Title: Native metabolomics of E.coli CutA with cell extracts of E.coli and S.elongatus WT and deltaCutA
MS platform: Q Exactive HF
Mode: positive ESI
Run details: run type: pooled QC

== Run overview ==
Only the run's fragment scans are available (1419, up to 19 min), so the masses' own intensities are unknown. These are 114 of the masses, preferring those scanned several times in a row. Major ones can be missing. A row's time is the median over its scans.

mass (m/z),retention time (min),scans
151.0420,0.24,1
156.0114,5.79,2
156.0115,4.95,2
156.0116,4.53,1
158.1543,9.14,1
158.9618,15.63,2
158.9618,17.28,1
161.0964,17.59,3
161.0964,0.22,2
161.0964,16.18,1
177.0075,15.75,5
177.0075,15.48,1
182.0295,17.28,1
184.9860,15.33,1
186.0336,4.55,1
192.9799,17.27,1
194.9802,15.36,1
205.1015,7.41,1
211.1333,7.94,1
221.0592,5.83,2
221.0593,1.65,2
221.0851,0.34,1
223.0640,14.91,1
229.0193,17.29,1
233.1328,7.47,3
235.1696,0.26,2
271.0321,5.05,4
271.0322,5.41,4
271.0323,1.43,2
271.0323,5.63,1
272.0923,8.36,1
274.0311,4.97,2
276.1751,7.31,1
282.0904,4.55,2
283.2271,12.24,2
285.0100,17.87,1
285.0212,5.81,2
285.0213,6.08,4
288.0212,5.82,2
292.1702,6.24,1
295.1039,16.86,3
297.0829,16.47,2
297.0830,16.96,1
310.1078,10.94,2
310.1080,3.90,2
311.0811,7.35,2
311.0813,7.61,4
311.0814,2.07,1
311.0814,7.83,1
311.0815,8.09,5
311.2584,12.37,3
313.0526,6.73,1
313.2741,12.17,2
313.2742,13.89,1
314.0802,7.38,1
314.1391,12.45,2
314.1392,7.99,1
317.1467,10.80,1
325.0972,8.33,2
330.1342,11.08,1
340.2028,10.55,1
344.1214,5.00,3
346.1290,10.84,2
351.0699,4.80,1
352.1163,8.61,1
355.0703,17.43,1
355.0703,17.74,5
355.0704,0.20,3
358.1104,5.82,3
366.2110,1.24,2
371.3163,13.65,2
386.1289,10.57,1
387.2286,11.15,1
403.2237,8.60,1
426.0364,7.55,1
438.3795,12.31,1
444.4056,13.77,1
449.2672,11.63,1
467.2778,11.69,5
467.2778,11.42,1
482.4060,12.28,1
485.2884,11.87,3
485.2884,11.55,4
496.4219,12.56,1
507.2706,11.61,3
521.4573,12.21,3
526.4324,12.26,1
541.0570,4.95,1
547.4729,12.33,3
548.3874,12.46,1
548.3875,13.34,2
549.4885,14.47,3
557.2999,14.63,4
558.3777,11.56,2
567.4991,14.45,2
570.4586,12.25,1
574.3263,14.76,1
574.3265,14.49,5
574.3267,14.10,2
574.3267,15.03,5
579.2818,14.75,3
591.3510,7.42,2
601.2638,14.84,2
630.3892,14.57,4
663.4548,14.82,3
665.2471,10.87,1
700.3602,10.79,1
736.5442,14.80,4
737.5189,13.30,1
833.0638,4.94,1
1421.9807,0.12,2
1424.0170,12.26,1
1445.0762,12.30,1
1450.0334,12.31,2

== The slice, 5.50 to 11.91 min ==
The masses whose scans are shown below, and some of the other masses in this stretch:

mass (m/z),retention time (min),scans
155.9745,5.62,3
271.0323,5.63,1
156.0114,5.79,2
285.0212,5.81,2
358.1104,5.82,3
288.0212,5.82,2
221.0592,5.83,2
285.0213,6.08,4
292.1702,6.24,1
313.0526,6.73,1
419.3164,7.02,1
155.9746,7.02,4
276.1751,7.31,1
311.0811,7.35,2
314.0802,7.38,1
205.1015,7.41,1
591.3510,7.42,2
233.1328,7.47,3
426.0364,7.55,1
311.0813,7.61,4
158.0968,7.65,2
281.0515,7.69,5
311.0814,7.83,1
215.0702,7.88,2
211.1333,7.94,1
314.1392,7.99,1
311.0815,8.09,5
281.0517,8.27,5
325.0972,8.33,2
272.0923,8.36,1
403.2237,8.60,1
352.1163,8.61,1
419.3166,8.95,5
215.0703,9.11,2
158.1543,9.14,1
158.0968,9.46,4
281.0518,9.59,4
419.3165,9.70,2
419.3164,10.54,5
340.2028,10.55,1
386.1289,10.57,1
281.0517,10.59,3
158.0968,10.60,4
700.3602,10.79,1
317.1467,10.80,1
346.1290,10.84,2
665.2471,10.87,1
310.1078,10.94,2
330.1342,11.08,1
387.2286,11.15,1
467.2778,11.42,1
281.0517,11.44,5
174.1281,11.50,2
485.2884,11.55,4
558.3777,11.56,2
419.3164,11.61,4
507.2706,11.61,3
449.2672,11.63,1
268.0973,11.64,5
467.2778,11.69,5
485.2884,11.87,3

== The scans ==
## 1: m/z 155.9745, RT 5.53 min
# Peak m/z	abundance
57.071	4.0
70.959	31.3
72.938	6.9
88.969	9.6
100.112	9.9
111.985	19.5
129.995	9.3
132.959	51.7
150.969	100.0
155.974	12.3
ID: Likely inorganic or metal-containing ion.

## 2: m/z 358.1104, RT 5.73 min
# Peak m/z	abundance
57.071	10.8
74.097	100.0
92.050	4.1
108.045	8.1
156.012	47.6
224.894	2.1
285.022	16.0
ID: Small ions: 108.045 C6H6NO+, 74.097 C4H12N+. Formula: undetermined. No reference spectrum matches.

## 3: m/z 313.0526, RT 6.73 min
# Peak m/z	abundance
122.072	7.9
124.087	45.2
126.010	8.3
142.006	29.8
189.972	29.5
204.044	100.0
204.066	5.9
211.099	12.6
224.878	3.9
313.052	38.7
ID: The ion is C12H14ClN4O2S+. Class: Benzene and substituted derivatives.
Annotated peaks:
  122.072 C6H8N3+ loss of C6H6ClNO2S
  124.087 C6H10N3+ loss of C6H4ClNO2S
  126.010 C6H5ClN+ loss of C6H9N3O2S
  142.006 C6H5ClNO+ loss of C6H9N3OS
  189.972 C6H5ClNO2S+ loss of C6H9N3
  211.099 C12H11N4+
  313.052 C12H14ClN4O2S+ (precursor)

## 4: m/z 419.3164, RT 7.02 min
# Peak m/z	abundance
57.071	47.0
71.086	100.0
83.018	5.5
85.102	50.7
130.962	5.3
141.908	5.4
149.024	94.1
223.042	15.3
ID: Tentative formulas, best first: C26H43O4+, score 0.82. If right, neutral C26H42O4, [M+H]+. If C26H43O4+: peaks explained: 149.024 C8H5O3+, 85.102 C6H13+, 71.086 C5H11+, 57.071 C4H9+. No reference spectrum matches.

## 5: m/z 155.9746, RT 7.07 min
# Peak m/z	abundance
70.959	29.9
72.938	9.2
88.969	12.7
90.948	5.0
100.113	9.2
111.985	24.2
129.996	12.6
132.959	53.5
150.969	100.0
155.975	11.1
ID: Likely inorganic or metal-containing ion.

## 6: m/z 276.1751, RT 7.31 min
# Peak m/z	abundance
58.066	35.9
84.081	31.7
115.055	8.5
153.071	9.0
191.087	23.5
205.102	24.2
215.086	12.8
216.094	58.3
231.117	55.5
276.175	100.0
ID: [M+H]+ of C20H21N, probably cyclobenzaprine, CN(C)CCC=C1c2ccccc2C=Cc2ccccc21. Class: Dibenzocycloheptenes.
Annotated peaks:
  58.066 C3H8N+ dimethyliminium
  84.081 C5H10N+ loss of C15H12
  115.055 C9H7+ loss of C11H15N
  153.071 C12H9+ loss of C8H13N
  191.087 C15H11+ loss of C5H11N
  205.102 C16H13+ (piece *C=C1c2ccccc2C=Cc2ccccc21)
  216.094 C17H12+•
  231.117 C18H15+ loss of C2H7N
  276.175 C20H22N+ (precursor)
Candidates for C20H21N [M+H]+, with the chance of each:
  cyclobenzaprine, CN(C)CCC=C1c2ccccc2C=Cc2ccccc21: 0.76
  not listed: 0.24

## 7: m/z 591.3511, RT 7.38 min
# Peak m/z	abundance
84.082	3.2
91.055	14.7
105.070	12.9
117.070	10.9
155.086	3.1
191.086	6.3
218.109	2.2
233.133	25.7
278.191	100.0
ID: Small ions: 117.070 C9H9+, 105.070 C8H9+, 91.055 C7H7+. Tentative formulas, best first: C29H55N2O6S2+, score 0.14. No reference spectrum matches.

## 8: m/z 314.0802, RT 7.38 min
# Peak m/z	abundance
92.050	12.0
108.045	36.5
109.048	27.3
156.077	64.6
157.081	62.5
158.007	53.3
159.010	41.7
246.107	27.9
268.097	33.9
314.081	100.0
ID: Small ions: 156.077 C6H10N3O2+, 108.045 C6H6NO+, 92.050 C6H6N+. Formula: undetermined. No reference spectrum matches.

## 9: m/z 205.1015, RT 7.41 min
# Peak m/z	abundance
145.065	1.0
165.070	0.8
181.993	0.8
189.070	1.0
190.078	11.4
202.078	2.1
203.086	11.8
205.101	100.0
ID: The ion is C16H13+.

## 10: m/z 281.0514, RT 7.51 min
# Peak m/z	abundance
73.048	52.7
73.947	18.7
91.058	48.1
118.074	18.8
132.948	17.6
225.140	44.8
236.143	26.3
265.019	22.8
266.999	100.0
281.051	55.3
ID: Likely siloxane background ion.

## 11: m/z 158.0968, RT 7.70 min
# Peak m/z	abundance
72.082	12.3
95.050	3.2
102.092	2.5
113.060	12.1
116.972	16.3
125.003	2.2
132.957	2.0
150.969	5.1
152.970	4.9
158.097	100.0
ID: Formula: undetermined. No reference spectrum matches.

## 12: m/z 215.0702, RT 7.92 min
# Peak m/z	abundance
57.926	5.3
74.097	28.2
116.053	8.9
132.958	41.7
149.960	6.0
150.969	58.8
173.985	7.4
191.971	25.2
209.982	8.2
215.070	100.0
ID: Small ions: 74.097 C4H12N+. Formula: undetermined. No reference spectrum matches.

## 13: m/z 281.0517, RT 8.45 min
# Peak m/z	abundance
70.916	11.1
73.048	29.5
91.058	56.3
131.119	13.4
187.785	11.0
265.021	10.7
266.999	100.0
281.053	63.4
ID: Likely siloxane background ion.

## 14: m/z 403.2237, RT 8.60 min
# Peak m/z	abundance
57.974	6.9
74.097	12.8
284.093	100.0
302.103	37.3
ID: Ion formula probably C22H31N2O5+. Some main peaks are unassigned, so the spectrum may be mixed.

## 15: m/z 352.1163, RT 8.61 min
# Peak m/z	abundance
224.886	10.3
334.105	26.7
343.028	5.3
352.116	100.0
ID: Ion formula probably C18H19NNaO5+.
Annotated peaks:
  334.105 C18H17NNaO4+ loss of H2O
  352.116 C18H19NNaO5+ (precursor)

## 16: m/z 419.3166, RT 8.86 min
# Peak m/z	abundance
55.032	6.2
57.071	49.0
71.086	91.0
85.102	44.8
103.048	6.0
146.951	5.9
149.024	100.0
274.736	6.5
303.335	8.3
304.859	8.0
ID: Small ions: 85.102 C6H13+, 71.086 C5H11+. Formula: undetermined. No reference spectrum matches.

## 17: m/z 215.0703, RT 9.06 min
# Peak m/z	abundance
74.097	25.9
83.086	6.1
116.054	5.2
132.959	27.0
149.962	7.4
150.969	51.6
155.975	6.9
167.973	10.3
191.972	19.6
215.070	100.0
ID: Small ions: 74.097 C4H12N+. Formula: undetermined. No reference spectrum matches.

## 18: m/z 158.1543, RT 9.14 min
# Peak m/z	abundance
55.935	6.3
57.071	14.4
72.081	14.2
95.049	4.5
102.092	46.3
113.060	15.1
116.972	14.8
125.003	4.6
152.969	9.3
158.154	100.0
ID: Ion C9H20NO+, likely [M+H]+ of C9H19NO; structure open.
Annotated peaks:
  57.071 C4H9+ loss of C5H11NO
  72.081 C4H10N+ loss of C5H10O
  102.092 C5H12NO+ loss of C4H8
  158.154 C9H20NO+ (precursor)

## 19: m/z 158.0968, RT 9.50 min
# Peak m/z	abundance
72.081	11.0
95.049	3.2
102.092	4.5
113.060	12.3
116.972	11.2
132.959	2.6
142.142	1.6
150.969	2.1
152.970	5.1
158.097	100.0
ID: Formula: undetermined. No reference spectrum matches.

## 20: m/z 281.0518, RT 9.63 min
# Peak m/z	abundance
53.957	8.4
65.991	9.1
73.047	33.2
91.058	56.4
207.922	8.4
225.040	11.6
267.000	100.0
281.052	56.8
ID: Likely siloxane background ion.

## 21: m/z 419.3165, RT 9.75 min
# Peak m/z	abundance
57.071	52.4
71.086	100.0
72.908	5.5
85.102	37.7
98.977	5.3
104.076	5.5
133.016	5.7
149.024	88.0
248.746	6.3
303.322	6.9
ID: Small ions: 149.024 C8H5O3+, 85.102 C6H13+, 71.086 C5H11+. Formula: undetermined. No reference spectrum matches.

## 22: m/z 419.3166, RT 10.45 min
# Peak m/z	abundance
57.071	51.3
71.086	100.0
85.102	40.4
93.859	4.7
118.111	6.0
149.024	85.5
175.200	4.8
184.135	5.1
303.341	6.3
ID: Small ions: 85.102 C6H13+, 71.086 C5H11+. Formula: undetermined. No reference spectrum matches.

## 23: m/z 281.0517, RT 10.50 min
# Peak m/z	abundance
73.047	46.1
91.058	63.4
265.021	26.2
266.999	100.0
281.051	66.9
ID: Likely siloxane background ion.

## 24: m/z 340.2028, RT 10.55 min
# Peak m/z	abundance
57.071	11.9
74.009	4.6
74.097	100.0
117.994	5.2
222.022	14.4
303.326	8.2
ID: Small ions: 74.097 C4H12N+. Tentative formulas, best first: C20H26N3O2+, score 0.16. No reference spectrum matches.

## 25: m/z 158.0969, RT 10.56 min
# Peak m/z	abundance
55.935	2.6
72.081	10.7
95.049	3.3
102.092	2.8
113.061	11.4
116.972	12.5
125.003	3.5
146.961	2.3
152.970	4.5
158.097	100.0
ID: Formula: undetermined. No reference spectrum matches.

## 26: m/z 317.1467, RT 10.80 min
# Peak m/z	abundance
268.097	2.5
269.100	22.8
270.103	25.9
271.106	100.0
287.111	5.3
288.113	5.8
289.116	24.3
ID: Neutral losses: C2H4 to 289.116, C2H6O to 271.106. Formula: undetermined. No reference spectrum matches.

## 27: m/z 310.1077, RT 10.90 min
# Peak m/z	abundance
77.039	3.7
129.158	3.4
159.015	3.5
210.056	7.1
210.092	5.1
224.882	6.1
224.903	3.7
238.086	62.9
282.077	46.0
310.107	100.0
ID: Ion formula probably C18H16NO4+.
Annotated peaks:
  77.039 C6H5+
  210.056 C13H8NO2+ loss of C5H8O2
  210.092 C14H12NO+ loss of C4H4O3
  238.086 C15H12NO2+ loss of C3H4O2
  282.077 C16H12NO4+ loss of C2H4
  310.107 C18H16NO4+ (precursor)

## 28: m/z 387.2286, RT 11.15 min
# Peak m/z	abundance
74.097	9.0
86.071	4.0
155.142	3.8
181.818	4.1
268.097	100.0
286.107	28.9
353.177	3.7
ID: Ion formula probably C22H31N2O4+. Some main peaks are unassigned, so the spectrum may be mixed.

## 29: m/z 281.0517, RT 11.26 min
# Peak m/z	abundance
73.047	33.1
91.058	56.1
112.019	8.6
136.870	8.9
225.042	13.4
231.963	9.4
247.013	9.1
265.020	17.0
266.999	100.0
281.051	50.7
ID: Likely siloxane background ion.

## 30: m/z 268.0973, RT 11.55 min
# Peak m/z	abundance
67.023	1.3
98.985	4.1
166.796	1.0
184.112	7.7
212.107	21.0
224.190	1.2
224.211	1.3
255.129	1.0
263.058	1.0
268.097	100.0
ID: Ion formula probably C16H14NO3+. This scan alone may not settle the call.
Annotated peaks:
  184.112 C13H14N+ loss of C3O3
  212.107 C14H14NO+ loss of C2O2
  268.097 C16H14NO3+ (precursor)

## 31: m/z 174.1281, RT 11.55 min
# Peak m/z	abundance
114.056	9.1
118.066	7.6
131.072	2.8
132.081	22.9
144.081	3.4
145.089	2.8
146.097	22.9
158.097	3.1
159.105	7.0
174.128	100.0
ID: [M+H]+ of C12H15N, probably 2,2,4-Trimethyl-1,2-dihydroquinoline, CC1=CC(C)(C)Nc2ccccc21. Class: Quinolines and derivatives.
Annotated peaks:
  118.066 C8H8N+ loss of C4H8
  132.081 C9H10N+ loss of C3H6
  144.081 C10H10N+ loss of C2H6
  145.089 C10H11N+•
  146.097 C10H12N+ loss of C2H4
  158.097 C11H12N+ loss of CH4
  159.105 C11H13N+•
  174.128 C12H16N+ (precursor)
Candidates for C12H15N [M+H]+, with the chance of each:
  2,2,4-Trimethyl-1,2-dihydroquinoline, CC1=CC(C)(C)Nc2ccccc21: 0.83
  not listed: 0.17

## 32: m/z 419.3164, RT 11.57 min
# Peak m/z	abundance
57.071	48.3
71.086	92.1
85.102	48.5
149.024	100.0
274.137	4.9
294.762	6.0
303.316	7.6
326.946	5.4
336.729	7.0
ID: Tentative formulas, best first: C26H43O4+, score 0.85. If right, neutral C26H42O4, [M+H]+. If C26H43O4+: fragments: 149.024 C8H5O3+, 85.102 C6H13+, 71.086 C5H11+, 57.071 C4H9+. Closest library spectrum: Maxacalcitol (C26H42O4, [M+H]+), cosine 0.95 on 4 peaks; too weak to name it.

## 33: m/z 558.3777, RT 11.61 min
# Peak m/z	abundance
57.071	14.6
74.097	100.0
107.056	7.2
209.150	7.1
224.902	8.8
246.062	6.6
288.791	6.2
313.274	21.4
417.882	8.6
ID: Small ions: 74.097 C4H12N+. Tentative formulas, best first: C26H57NO9P+, score 0.32. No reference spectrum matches.

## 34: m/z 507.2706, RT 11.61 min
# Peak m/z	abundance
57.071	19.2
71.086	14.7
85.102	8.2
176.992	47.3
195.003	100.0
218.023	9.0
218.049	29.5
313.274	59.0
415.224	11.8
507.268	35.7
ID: Probably LPG 16:0, C22H45O9P, as [M+Na]+.
Annotated peaks:
  57.071 C4H9+
  71.086 C5H11+
  85.102 C6H13+
  176.992 C3H7NaO5P+
  195.003 C3H9NaO6P+
  313.274 C19H37O3+ loss of C3H8NaO6P
  415.224 C19H37NaO6P+ loss of C3H8O3
  507.268 C22H45NaO9P+ (precursor)

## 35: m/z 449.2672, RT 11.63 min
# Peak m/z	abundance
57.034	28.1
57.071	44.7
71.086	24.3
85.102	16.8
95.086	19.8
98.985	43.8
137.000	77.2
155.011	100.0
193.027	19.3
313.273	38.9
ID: Small ions: 95.086 C7H11+, 85.102 C6H13+, 71.086 C5H11+. Formula: undetermined. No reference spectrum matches.

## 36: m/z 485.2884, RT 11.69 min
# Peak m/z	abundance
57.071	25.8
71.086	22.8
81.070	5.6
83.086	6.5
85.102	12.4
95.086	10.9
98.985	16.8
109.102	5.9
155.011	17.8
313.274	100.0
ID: Elutes with scan 34, and the two masses fit one molecule, C22H45O9P, as [M+Na]+ there and [M+H]+ here. Tentatively the lipid LPG 16:0 (C22H45O9P, [M+H]+).
Annotated peaks:
  57.071 C4H9+
  71.086 C5H11+
  81.070 C6H9+
  83.086 C6H11+
  85.102 C6H13+
  95.086 C7H11+
  98.985 H4O4P+
  109.102 C8H13+
  155.011 C3H8O5P+
  313.274 C19H37O3+ loss of C3H9O6P

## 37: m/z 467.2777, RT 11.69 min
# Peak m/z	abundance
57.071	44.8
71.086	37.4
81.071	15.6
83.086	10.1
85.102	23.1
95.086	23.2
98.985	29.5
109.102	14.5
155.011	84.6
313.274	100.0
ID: Ion formula probably C22H44O8P+. Class: Glycerophospholipids.
Annotated peaks:
  57.071 C4H9+
  71.086 C5H11+
  81.071 C6H9+
  83.086 C6H11+
  85.102 C6H13+
  95.086 C7H11+
  98.985 H4O4P+
  109.102 C8H13+
  155.011 C3H8O5P+
  313.274 C19H37O3+ loss of C3H7O5P

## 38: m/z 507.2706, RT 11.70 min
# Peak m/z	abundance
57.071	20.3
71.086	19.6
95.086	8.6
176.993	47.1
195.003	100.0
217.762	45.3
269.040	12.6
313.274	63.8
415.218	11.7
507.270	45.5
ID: Probably LPG 16:0, C22H45O9P, as [M+Na]+.
Annotated peaks:
  57.071 C4H9+
  71.086 C5H11+
  95.086 C7H11+
  176.993 C3H7NaO5P+
  195.003 C3H9NaO6P+
  313.274 C19H37O3+ loss of C3H8NaO6P
  507.270 C22H45NaO9P+ (precursor)

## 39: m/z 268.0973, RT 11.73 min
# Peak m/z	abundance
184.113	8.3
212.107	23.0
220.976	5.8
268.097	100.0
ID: The ion is C16H14NO3+.
Annotated peaks:
  184.113 C13H14N+ loss of C3O3
  212.107 C14H14NO+ loss of C2O2
  268.097 C16H14NO3+ (precursor)

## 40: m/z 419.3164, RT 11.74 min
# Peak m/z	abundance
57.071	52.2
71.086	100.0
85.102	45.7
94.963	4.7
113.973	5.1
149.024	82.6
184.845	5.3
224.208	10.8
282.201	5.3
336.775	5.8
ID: Small ions: 85.102 C6H13+, 71.086 C5H11+. Formula: undetermined. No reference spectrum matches.

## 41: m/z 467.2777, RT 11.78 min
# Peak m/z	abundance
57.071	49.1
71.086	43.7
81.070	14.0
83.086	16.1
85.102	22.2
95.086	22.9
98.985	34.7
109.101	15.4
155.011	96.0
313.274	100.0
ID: Ion formula probably C22H44O8P+. Class: Glycerophospholipids.
Annotated peaks:
  57.071 C4H9+
  71.086 C5H11+
  81.070 C6H9+
  83.086 C6H11+
  85.102 C6H13+
  95.086 C7H11+
  98.985 H4O4P+
  109.101 C8H13+
  155.011 C3H8O5P+
  313.274 C19H37O3+ loss of C3H7O5P

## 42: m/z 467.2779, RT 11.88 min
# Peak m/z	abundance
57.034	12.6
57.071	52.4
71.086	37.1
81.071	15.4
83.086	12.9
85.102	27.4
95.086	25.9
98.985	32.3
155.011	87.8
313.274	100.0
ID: Ion formula probably C22H44O8P+.
Annotated peaks:
  57.034 C3H5O+
  57.071 C4H9+
  71.086 C5H11+
  81.071 C6H9+
  83.086 C6H11+
  85.102 C6H13+
  95.086 C7H11+
  98.985 H4O4P+
  155.011 C3H8O5P+
  313.274 C19H37O3+ loss of C3H7O5P

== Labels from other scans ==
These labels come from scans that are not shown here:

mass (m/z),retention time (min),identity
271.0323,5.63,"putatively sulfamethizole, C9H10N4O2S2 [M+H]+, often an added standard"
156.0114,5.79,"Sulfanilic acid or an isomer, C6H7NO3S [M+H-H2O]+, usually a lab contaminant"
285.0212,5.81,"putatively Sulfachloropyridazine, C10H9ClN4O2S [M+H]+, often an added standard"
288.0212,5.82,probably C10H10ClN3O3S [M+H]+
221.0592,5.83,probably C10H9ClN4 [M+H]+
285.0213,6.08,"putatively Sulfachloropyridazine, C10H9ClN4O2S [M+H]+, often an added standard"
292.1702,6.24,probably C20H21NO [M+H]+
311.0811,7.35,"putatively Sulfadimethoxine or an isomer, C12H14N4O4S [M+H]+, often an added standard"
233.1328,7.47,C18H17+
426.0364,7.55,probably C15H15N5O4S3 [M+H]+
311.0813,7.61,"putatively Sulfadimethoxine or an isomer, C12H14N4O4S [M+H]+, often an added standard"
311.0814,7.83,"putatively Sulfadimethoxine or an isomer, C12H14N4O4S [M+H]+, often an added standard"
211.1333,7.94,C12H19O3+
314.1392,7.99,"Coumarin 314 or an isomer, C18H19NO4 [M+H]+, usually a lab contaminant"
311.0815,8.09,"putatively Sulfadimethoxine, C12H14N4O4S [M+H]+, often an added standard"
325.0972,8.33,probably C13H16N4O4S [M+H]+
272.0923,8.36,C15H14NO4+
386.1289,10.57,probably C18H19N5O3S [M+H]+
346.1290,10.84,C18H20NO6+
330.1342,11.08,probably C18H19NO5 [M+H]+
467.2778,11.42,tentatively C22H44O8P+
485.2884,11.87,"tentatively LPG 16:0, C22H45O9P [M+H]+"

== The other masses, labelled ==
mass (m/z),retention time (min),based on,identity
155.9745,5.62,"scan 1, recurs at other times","probably an inorganic or metal-containing ion (perhaps background, or a peak's tail)"
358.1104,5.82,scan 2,unknown
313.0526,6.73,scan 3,C12H14ClN4O2S+
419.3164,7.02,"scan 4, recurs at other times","unknown (perhaps background, or a peak's tail)"
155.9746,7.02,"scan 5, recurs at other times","probably an inorganic or metal-containing ion (perhaps background, or a peak's tail)"
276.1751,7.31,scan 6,"likely cyclobenzaprine, C20H21N [M+H]+"
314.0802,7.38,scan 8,unknown
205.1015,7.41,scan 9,probably C16H13+
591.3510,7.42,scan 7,unknown
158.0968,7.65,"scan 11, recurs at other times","unknown (perhaps background, or a peak's tail)"
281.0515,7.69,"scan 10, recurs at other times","probably a siloxane background ion (perhaps background, or a peak's tail)"
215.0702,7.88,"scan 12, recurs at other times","unknown (perhaps background, or a peak's tail)"
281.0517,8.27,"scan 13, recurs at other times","probably a siloxane background ion (perhaps background, or a peak's tail)"
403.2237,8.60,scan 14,tentatively C22H31N2O5+ (the spectrum may be mixed)
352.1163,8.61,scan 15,tentatively C18H19NNaO5+
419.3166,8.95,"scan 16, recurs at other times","unknown (perhaps background, or a peak's tail)"
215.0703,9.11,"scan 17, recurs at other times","unknown (perhaps background, or a peak's tail)"
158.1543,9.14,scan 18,probably C9H19NO [M+H]+
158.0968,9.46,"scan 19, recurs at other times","unknown (perhaps background, or a peak's tail)"
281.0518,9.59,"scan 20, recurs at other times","probably a siloxane background ion (perhaps background, or a peak's tail)"
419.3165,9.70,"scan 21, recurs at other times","unknown (perhaps background, or a peak's tail)"
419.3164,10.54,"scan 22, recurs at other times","unknown (perhaps background, or a peak's tail)"
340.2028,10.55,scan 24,unknown
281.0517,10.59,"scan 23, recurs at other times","probably a siloxane background ion (perhaps background, or a peak's tail)"
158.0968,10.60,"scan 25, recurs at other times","unknown (perhaps background, or a peak's tail)"
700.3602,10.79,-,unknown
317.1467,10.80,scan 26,unknown
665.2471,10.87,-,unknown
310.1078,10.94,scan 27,tentatively C18H16NO4+
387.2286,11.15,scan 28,tentatively C22H31N2O4+ (the spectrum may be mixed)
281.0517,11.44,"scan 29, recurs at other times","probably a siloxane background ion (perhaps background, or a peak's tail)"
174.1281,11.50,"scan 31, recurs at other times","likely 2,2,4-Trimethyl-1,2-dihydroquinoline, C12H15N [M+H]+, usually a lab contaminant (perhaps background, or a peak's tail)"
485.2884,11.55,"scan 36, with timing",probably [M+H]+ of the molecule that gives 507.2706 (likely LPG 16:0)
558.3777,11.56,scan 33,unknown
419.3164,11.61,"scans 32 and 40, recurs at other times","unknown (perhaps background, or a peak's tail)"
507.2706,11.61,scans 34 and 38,"likely LPG 16:0, C22H45O9P [M+Na]+"
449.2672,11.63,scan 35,unknown
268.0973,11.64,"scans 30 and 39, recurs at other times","tentatively C16H14NO3+ (perhaps background, or a peak's tail)"
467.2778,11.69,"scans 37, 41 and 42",tentatively C22H44O8P+

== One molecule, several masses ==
- At 11.61 min, 2 masses probably come from one molecule, likely LPG 16:0 (C22H45O9P): 507.2706 [M+Na]+ and 485.2884 [M+H]+.